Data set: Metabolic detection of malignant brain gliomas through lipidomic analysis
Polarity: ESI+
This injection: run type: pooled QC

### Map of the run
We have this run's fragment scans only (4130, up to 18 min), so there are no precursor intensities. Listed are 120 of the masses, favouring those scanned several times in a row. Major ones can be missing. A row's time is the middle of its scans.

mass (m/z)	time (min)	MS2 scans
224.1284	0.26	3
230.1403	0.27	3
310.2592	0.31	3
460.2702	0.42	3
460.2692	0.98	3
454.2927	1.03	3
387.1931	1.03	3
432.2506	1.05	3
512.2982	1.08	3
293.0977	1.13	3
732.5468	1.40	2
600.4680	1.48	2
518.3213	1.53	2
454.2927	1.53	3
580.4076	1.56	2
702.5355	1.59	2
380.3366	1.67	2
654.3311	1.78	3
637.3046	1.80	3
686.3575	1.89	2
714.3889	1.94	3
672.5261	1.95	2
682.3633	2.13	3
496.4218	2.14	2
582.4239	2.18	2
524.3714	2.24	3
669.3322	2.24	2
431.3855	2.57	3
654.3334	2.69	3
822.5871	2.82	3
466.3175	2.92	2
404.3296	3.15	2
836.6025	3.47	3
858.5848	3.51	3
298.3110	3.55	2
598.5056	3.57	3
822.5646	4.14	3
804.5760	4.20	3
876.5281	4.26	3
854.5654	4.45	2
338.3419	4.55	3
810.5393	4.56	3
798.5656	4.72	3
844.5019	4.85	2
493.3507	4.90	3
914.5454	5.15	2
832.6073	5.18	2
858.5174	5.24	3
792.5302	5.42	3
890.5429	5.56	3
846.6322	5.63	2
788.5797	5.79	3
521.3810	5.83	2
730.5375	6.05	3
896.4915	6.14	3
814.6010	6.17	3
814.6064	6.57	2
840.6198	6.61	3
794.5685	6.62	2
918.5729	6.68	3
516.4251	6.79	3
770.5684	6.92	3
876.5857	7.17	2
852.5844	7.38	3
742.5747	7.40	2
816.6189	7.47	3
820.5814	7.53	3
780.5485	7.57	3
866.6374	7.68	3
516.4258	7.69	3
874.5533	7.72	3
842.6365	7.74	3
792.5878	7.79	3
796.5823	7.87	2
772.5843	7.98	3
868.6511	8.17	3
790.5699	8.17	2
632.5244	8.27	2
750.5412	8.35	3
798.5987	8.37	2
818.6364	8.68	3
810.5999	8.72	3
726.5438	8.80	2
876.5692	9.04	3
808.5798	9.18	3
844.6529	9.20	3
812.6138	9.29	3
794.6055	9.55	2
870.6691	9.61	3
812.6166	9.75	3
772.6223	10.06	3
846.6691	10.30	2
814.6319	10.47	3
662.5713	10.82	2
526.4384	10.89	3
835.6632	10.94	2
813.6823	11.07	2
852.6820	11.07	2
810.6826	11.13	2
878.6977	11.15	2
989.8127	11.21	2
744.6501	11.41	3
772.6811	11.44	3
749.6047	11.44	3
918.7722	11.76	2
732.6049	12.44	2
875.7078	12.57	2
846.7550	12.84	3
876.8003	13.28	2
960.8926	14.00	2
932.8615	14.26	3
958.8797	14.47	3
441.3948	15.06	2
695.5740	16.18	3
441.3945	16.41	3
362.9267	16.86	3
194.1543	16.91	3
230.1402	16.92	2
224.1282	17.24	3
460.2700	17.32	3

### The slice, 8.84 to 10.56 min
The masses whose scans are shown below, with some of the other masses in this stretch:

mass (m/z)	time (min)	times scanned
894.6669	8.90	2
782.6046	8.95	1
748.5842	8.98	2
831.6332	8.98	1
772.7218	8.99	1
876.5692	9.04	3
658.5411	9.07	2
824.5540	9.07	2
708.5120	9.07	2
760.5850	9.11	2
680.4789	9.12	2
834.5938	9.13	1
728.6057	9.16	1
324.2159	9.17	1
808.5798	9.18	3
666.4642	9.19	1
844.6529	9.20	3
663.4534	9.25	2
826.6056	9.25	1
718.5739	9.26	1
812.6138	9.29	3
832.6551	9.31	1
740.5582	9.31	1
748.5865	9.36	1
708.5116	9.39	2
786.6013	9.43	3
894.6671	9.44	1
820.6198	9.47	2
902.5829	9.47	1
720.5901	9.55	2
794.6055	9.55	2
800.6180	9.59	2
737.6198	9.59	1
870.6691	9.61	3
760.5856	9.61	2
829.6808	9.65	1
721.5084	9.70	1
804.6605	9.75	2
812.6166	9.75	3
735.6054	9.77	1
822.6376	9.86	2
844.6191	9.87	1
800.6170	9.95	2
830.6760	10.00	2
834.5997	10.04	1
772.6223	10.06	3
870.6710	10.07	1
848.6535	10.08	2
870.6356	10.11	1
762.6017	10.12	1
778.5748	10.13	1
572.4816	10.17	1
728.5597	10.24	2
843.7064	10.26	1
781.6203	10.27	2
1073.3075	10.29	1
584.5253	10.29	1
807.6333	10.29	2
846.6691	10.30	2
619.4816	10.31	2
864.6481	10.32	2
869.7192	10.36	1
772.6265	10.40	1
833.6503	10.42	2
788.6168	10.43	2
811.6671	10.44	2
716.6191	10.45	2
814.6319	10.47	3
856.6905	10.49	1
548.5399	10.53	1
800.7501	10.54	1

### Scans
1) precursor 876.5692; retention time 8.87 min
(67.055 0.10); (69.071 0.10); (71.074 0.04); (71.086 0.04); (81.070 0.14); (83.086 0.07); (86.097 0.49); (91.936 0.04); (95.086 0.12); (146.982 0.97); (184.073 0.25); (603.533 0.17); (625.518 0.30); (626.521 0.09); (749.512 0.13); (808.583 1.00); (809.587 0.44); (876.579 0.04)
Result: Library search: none. No confident formula. By mass alone: 95.086 C7H11+, 86.097 C5H12N+, 81.070 C6H9+, 69.071 C5H9+, 67.055 C5H7+.

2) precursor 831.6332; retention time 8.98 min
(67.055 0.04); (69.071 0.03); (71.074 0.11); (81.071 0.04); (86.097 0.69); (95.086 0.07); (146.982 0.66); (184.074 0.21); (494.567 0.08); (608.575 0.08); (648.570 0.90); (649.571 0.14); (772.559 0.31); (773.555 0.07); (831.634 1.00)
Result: Ion formula C47H89N2NaO6P+; adduct and structure open. Confidence 0.99. Likely class: Sphingolipids.

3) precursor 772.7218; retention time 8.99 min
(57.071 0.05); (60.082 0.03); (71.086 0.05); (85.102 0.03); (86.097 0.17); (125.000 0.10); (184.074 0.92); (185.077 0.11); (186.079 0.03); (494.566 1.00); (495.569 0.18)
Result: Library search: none. No confident formula. By mass alone: 86.097 C5H12N+, 71.086 C5H11+.

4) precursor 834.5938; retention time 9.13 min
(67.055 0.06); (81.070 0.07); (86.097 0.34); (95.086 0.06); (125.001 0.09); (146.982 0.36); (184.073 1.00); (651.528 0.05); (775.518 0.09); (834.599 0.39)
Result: [M+H]+ of PC 40:6, C48H84NO8P. Confidence 0.96.

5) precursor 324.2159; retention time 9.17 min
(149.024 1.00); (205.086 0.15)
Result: [M+NH4]+ of C18H26O4; a weak lead is 2-O-(3-methylbutyl) 1-O-pentyl benzene-1,2-dicarboxylate, CCCCCOC(=O)c1ccccc1C(=O)OCCC(C)C or something close to it. Confidence 0.51. Likely class: Benzene and substituted derivatives.

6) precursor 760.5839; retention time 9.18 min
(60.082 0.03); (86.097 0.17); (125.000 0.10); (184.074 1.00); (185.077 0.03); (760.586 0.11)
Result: phosphatidylcholine; PC 34:1; C42H82NO8P; [M+H]+.

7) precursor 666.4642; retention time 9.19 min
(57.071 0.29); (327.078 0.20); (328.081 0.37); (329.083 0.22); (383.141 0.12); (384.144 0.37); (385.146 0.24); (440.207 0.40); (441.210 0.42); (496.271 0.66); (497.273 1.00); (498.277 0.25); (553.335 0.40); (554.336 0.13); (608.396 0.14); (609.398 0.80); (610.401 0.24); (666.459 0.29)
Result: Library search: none. No confident formula. By mass alone: 57.071 C4H9+.

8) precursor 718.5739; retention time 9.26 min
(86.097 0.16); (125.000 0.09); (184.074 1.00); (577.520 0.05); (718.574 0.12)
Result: Level 3: PC O-32:1 | C40H80NO7P | [M+H]+.

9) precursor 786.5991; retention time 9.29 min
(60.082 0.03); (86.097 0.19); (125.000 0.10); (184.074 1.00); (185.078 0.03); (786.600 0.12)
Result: phosphatidylcholine; PC 36:2; C44H84NO8P; [M+H]+.

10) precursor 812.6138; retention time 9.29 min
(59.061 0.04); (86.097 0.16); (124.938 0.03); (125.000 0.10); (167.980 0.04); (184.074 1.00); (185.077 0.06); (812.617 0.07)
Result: PC 38:3, C46H86NO8P, [M+H]+; phosphatidylcholine by its class-specific fragments.

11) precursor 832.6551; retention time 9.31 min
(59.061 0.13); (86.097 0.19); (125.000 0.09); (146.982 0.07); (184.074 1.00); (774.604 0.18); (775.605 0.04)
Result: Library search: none. No confident formula. By mass alone: 86.097 C5H12N+, 59.061 C2H7N2+.

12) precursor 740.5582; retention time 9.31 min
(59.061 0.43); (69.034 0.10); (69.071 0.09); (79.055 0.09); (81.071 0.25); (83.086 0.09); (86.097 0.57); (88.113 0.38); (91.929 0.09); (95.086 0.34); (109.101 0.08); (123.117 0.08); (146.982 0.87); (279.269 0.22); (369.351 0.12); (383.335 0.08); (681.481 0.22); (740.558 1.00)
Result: Elutes with scan 8, and together they fit one molecule, C40H80NO7P, as [M+H]+ there and [M+Na]+ here. The ion is then C40H80NNaO7P+.

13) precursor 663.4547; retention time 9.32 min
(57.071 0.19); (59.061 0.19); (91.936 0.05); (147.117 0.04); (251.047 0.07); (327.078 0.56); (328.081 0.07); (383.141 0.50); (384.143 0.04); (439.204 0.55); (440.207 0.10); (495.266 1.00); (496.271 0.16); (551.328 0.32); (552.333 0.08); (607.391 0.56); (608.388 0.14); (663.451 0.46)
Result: [M+H]+ of C42H63O4P. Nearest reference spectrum Tris(2,4-di-tert-butylphenyl)phosphate, CC(C)(C)c1ccc(OP(=O)(Oc2ccc(C(C)(C)C)cc2C(C)(C)C)Oc2ccc(C(C)(C)C)cc2C(C)(C)C)c(C(C)(C)C)c1; the fit is partial, so an isomer is as likely.

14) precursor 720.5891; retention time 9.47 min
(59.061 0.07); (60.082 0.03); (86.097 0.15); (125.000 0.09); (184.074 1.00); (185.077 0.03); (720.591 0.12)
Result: ether phosphatidylcholine; PC O-32:0; C40H82NO7P; [M+H]+.

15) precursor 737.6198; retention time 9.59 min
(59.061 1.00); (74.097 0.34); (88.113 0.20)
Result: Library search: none. Ranked ion formulas (unconfirmed): C47H81N2O4+ 0.10. By mass alone: 88.113 C5H14N+, 74.097 C4H12N+, 59.061 C2H7N2+.

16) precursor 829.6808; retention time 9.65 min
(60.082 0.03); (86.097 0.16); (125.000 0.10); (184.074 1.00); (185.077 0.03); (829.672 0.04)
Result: Tentative composition C47H94N2O7P+. Confidence 0.64.

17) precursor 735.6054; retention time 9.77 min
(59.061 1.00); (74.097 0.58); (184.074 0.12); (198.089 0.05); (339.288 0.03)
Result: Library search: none. No confident formula. By mass alone: 74.097 C4H12N+, 59.061 C2H7N2+.

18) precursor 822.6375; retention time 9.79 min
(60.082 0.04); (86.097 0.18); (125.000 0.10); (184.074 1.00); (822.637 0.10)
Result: Lipid: PC O-40:5 (C48H88NO7P, [M+H]+).

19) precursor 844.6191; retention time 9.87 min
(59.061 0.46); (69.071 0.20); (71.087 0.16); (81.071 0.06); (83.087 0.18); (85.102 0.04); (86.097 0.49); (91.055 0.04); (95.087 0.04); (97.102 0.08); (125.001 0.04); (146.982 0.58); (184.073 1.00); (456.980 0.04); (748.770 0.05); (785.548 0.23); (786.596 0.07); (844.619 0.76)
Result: Comes out with scan 18, and the two masses fit one molecule, C48H88NO7P, as [M+H]+ there and [M+Na]+ here. From this scan alone: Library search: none. No confident formula. Mass differences fit C3H9N to 785.548. By mass alone: 86.097 C5H12N+, 83.087 C6H11+, 71.087 C5H11+, 69.071 C5H9+, 59.061 C2H7N2+.

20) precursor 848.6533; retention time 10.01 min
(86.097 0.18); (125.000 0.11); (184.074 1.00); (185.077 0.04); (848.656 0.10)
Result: Level 3: PC O-42:6 | C50H90NO7P | [M+H]+.

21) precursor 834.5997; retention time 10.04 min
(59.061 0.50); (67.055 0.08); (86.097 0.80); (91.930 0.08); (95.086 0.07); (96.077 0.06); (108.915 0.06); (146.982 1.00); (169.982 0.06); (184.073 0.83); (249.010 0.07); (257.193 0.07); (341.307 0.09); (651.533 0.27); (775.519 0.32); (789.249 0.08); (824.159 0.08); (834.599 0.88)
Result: Tentative composition C46H86NNaO8P+. Confidence 0.63.

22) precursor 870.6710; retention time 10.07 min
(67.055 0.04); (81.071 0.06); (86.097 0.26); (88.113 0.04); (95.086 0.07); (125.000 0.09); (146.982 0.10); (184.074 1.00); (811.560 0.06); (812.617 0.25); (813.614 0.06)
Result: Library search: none. No confident formula. By mass alone: 95.086 C7H11+, 86.097 C5H12N+, 81.071 C6H9+.

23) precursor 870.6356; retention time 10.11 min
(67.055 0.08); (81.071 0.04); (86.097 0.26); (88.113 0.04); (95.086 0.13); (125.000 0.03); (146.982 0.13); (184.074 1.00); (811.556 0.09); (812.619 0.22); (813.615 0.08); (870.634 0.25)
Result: Appears at about the same time as scan 20, and the two masses fit one molecule, C50H90NO7P, as [M+H]+ there and [M+Na]+ here. So this ion is probably C50H90NNaO7P+.

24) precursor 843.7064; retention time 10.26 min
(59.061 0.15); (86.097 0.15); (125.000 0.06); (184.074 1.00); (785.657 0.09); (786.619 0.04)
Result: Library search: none. No confident formula. By mass alone: 86.097 C5H12N+, 59.061 C2H7N2+.

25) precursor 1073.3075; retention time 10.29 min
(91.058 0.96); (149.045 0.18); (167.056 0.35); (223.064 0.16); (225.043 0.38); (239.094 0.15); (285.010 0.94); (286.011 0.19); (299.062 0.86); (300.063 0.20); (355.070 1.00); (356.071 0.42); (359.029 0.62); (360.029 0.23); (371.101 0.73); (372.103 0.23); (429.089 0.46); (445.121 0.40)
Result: Reads as siloxane background ion. Confidence 0.95.

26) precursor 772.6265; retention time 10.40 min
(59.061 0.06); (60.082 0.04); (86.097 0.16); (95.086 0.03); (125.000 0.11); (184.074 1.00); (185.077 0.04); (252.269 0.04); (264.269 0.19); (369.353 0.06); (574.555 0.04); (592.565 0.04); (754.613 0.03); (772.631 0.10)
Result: Tentative composition C44H87NO7P+. A better scan would help confirm this. Confidence 0.78.

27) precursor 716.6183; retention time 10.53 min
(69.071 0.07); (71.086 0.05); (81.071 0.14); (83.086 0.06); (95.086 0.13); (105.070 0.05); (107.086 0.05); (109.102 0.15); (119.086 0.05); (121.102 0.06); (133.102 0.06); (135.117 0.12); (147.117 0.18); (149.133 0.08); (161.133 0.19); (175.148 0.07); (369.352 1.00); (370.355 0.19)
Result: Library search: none. Ranked ion formulas (unconfirmed): C45H82NO5+ 0.76. If right, neutral C45H78O5, [M+NH4]+. By mass alone: 161.133 C12H17+, 147.117 C11H15+, 109.102 C8H13+, 95.086 C7H11+, 81.071 C6H9+.

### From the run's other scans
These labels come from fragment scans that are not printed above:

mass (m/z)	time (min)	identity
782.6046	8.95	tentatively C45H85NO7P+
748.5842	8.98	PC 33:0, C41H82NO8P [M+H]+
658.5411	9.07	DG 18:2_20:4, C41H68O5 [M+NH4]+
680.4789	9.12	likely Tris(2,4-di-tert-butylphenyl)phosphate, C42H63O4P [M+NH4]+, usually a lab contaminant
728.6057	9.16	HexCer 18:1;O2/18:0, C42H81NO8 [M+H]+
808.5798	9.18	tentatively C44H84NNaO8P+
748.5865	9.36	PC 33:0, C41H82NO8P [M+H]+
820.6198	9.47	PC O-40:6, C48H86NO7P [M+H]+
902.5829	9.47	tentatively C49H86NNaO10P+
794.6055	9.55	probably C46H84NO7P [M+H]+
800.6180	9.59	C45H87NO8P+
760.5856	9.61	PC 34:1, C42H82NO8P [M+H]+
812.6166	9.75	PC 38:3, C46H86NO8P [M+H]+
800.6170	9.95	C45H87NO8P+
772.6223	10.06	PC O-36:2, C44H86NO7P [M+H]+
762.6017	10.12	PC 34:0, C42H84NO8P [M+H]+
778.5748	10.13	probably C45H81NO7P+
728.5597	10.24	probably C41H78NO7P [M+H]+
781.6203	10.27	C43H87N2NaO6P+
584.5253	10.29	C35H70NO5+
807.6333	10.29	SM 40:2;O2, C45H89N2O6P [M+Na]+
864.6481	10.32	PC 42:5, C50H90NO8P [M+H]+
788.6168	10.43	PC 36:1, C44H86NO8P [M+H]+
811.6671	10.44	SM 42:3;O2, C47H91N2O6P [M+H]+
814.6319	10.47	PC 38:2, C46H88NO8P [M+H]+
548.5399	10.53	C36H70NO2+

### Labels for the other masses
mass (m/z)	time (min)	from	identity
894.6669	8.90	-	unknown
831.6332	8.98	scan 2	C47H89N2NaO6P+
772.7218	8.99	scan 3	unknown
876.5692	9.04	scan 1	unknown
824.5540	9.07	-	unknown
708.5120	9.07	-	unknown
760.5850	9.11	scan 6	PC 34:1, C42H82NO8P [M+H]+
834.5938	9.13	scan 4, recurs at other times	PC 40:6, C48H84NO8P [M+H]+ (perhaps background, or a peak's tail)
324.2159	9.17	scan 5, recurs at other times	tentatively 2-O-(3-methylbutyl) 1-O-pentyl benzene-1,2-dicarboxylate or an isomer, C18H26O4 [M+NH4]+, usually a lab contaminant (perhaps background, or a peak's tail)
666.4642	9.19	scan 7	unknown
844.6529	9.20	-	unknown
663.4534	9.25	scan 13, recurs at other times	tentatively Tris(2,4-di-tert-butylphenyl)phosphate or an isomer, C42H63O4P [M+H]+, usually a lab contaminant (perhaps background, or a peak's tail)
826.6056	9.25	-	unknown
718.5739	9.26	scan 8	PC O-32:1, C40H80NO7P [M+H]+
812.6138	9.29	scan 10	PC 38:3, C46H86NO8P [M+H]+
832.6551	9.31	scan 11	unknown
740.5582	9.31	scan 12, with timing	probably [M+Na]+ of the molecule that gives 718.5739 (PC O-32:1)
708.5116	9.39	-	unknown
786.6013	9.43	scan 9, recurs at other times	PC 36:2, C44H84NO8P [M+H]+ (perhaps background, or a peak's tail)
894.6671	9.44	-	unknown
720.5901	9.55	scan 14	PC O-32:0, C40H82NO7P [M+H]+
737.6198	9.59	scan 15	unknown
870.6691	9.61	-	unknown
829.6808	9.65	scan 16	tentatively C47H94N2O7P+
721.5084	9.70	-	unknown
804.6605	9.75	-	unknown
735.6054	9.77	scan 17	unknown
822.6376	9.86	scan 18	PC O-40:5, C48H88NO7P [M+H]+
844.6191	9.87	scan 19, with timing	probably [M+Na]+ of the molecule that gives 822.6376 (PC O-40:5)
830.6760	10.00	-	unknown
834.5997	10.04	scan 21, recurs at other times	tentatively C46H86NNaO8P+ (perhaps background, or a peak's tail)
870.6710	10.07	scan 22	unknown
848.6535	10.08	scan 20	PC O-42:6, C50H90NO7P [M+H]+
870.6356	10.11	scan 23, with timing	probably [M+Na]+ of the molecule that gives 848.6535 (PC O-42:6)
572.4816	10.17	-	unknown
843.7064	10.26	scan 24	unknown
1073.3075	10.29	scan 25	probably a siloxane background ion
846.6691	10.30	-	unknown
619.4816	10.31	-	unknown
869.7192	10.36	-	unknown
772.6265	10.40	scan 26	tentatively C44H87NO7P+
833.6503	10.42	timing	probably [M+Na]+ of the molecule that gives 811.6671 (SM 42:3;O2)
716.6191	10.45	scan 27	unknown
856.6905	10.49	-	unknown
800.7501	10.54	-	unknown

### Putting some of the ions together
- At 9.26 min, 2 masses probably come from one molecule, PC O-32:1 (C40H80NO7P): 718.5739 [M+H]+ and 740.5582 [M+Na]+.
- At 9.86 min, 2 masses probably come from one molecule, PC O-40:5 (C48H88NO7P): 822.6376 [M+H]+ and 844.6191 [M+Na]+.
- At 10.08 min, 2 masses probably come from one molecule, PC O-42:6 (C50H90NO7P): 848.6535 [M+H]+ and 870.6356 [M+Na]+.
- At 10.44 min, 2 masses probably come from one molecule, SM 42:3;O2 (C47H91N2O6P): 811.6671 [M+H]+ and 833.6503 [M+Na]+.